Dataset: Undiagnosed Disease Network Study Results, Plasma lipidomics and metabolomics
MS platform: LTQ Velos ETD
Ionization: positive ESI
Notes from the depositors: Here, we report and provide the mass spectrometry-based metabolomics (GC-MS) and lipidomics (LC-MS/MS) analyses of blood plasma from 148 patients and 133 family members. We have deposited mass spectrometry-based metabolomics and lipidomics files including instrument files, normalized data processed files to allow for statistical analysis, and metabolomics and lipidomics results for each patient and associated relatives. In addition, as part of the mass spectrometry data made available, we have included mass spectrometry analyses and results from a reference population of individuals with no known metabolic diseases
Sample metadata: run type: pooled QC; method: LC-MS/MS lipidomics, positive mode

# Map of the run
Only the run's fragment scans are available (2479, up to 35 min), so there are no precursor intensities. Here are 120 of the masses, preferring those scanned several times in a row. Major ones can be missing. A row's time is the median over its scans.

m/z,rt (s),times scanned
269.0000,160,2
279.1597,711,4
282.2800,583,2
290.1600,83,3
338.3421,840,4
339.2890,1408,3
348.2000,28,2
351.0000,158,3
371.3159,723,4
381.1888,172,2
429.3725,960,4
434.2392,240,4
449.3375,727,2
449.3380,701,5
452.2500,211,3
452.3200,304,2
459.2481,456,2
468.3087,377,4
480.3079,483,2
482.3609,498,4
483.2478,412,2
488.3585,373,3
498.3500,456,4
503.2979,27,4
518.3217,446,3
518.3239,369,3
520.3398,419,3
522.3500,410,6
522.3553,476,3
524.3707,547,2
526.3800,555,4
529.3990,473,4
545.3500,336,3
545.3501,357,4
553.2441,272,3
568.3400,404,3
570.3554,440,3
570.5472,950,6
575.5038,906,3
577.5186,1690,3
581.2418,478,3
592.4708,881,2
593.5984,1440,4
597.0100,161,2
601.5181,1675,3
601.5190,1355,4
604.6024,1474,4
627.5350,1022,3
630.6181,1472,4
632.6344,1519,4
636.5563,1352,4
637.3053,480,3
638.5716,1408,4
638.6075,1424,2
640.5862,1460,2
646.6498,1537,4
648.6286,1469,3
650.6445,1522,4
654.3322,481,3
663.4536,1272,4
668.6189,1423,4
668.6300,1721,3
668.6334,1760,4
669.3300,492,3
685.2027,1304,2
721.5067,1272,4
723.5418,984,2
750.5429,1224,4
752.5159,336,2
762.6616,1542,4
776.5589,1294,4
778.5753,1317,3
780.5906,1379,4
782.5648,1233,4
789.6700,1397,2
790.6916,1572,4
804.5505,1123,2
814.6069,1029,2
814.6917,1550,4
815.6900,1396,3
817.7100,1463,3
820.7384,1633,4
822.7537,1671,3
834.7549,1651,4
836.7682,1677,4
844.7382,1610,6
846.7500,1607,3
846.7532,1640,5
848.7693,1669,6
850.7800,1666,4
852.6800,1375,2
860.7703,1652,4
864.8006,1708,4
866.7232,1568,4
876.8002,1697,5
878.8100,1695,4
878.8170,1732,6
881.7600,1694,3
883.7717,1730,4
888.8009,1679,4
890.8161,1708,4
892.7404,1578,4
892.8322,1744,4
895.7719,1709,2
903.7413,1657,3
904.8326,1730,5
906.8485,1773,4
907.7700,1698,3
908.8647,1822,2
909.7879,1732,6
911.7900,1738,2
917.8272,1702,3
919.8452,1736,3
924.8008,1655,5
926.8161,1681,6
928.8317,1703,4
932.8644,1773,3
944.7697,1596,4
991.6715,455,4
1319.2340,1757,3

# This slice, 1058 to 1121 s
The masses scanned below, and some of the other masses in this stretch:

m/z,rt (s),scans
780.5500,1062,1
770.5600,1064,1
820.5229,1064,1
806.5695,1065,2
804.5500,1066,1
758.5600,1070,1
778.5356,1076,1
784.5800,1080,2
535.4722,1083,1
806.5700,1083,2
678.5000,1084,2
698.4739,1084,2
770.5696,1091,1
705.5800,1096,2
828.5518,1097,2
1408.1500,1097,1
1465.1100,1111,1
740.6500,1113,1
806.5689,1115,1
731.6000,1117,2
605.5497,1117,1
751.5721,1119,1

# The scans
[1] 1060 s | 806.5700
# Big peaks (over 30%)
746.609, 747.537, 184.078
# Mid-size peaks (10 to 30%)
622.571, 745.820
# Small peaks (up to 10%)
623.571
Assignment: Ion formula probably C46H81NO8P+. This scan alone may not settle the call. Much of the strong signal is not assigned to this ion.

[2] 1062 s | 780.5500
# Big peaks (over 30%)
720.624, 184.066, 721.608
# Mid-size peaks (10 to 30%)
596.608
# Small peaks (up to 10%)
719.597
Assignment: Ion formula probably C44H79NO8P+. This scan alone may not settle the call. Much of the strong signal is not assigned to this ion.

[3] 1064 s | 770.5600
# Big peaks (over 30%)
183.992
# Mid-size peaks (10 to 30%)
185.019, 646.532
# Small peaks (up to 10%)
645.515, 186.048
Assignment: Ion formula probably C43H79NO8P+.

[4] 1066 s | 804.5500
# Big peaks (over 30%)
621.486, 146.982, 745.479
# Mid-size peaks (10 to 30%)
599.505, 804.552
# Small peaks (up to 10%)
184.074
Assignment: Likely formula C44H80NO8P ([M+Na]+, ion C44H80NNaO8P+).
Fragment ions: 804.552 C44H80NNaO8P+ (precursor) | 745.479 C41H71NaO8P+ (C3H9N lost) | 599.505 C39H67O4+ | 146.982 C2H5NaO4P+

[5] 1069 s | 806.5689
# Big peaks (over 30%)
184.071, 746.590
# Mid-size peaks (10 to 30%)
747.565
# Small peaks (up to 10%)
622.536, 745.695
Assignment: Ion formula probably C46H81NO8P+.

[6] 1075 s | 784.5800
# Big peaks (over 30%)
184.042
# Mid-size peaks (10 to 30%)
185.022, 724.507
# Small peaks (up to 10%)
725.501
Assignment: Ion formula probably C44H83NO8P+. This scan alone may not settle the call. Much of the strong signal is not assigned to this ion.

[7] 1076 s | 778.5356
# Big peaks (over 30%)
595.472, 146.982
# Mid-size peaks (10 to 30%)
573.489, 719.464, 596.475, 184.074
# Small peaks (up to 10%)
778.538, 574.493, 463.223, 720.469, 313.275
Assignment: Ion formula probably C42H78NNaO8P+.
Fragment ions: 778.538 C42H78NNaO8P+ (precursor) | 719.464 C39H69NaO8P+ (C3H9N lost) | 573.489 C37H65O4+ | 463.223 C23H37NaO6P+ | 313.275 C19H37O3+ | 146.982 C2H5NaO4P+

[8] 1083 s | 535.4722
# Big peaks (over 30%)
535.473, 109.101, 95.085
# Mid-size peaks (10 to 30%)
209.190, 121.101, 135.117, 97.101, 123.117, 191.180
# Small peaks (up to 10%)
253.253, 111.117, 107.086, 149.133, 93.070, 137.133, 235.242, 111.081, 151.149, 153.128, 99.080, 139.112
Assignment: The ion is C34H63O4+.
Fragment ions: 535.473 C34H63O4+ (precursor) | 253.253 C17H33O+ | 235.242 C17H31+ | 209.190 C14H25O+ | 191.180 C14H23+ | 153.128 C10H17O+ | 151.149 C11H19+ | 149.133 C11H17+ | 139.112 C9H15O+ | 137.133 C10H17+ | 135.117 C10H15+ | 123.117 C9H15+ | 121.101 C9H13+ | 111.117 C8H15+ | 111.081 C7H11O+ | 109.101 C8H13+ | 107.086 C8H11+ | 99.080 C6H11O+ | 97.101 C7H13+ | 95.085 C7H11+ | 93.070 C7H9+

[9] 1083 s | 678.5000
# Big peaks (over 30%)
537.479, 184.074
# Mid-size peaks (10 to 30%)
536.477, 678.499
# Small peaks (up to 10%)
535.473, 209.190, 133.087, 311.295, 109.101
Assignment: Neutral losses: C2H8NO4P to 537.479. Low-mass fragments fit 133.087 C6H13O3+. No confident formula. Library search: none.

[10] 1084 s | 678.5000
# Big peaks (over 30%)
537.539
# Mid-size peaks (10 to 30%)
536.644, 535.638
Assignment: Reads as inorganic or metal-containing ion.

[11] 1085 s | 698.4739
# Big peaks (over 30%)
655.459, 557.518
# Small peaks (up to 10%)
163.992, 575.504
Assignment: The ion is C36H70NNaO8P+. This scan alone may not settle the call.

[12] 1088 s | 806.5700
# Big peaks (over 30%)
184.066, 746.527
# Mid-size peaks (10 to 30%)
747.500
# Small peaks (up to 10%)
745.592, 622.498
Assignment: The ion is C46H81NO8P+. This scan alone may not settle the call.
Fragment ions: 747.500 C43H72O8P+ (C3H9N lost) | 746.527 C44H75O7P+•

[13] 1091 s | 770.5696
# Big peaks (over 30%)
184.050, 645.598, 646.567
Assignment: Likely formula C43H80NO8P ([M+H]+, ion C43H81NO8P+). Class: Glycerophospholipids.

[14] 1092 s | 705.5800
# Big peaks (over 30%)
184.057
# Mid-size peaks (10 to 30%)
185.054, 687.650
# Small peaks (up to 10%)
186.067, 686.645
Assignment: Ion formula probably C40H82O7P+. This scan alone may not settle the call.

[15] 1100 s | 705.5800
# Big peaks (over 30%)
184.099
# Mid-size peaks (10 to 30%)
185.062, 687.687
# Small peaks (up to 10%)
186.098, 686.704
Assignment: Ion formula probably C40H82O7P+. This scan alone may not settle the call. Much of the strong signal is not assigned to this ion.

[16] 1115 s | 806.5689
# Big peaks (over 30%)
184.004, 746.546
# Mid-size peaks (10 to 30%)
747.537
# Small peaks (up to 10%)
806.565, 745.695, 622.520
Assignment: A weak lead: PC 38:6, C46H80NO8P, [M+H]+. This scan alone may not settle the call.
Fragment ions: 806.565 C46H81NO8P+ (precursor) | 746.546 C44H77NO6P+ (C2H4O2 lost)

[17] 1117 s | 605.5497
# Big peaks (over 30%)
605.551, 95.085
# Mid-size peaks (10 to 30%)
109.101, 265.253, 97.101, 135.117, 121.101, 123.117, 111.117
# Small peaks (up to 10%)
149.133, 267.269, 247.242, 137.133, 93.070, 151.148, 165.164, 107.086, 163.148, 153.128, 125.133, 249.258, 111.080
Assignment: Likely formula C39H74O5 ([M+H-H2O]+, ion C39H73O4+).
Fragment ions: 605.551 C39H73O4+ (precursor) | 267.269 C18H35O+ | 265.253 C18H33O+ | 249.258 C18H33+ | 247.242 C18H31+ | 165.164 C12H21+ | 163.148 C12H19+ | 153.128 C10H17O+ | 151.148 C11H19+ | 149.133 C11H17+ | 137.133 C10H17+ | 135.117 C10H15+ | 125.133 C9H17+ | 123.117 C9H15+ | 121.101 C9H13+ | 111.117 C8H15+ | 111.080 C7H11O+ | 109.101 C8H13+ | 107.086 C8H11+ | 97.101 C7H13+ | 95.085 C7H11+ | 93.070 C7H9+

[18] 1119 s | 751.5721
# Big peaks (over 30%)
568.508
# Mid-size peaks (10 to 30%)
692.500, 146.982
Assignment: Lipid SM 36:2;O2 (C41H81N2O6P, [M+Na]+); chains and positions are not fixed.
Fragment ions: 692.500 C38H72NNaO6P+ (C3H9N lost) | 146.982 C2H5NaO4P+

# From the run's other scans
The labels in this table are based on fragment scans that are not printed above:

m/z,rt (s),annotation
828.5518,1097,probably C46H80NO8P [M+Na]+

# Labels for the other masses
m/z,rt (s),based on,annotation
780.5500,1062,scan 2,tentatively C44H79NO8P+ (the spectrum may be mixed)
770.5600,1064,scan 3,perhaps an isotope peak of C43H79NO8P+
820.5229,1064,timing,probably [M+K]+ of the molecule that gives 804.5500 (C44H80NO8P)
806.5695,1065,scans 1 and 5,tentatively C46H81NO8P+ (the spectrum may be mixed)
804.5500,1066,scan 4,probably C44H80NO8P [M+Na]+
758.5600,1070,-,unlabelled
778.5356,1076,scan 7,tentatively C42H78NNaO8P+
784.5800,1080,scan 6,tentatively C44H83NO8P+ (the spectrum may be mixed)
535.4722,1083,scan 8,C34H63O4+
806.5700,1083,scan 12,probably C46H81NO8P+
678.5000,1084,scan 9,unlabelled
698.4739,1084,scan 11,probably C36H70NNaO8P+
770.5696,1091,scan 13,probably C43H80NO8P [M+H]+
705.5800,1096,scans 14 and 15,tentatively C40H82O7P+
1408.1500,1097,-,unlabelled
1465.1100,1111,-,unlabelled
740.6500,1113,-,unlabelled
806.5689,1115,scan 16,"tentatively PC 38:6, C46H80NO8P [M+H]+"
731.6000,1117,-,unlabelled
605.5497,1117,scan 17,probably C39H74O5 [M+H-H2O]+
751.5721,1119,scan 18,"SM 36:2;O2, C41H81N2O6P [M+Na]+"

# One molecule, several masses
- At 1066 s, 2 masses probably come from one molecule, C44H80NO8P: 804.5500 [M+Na]+ and 820.5229 [M+K]+.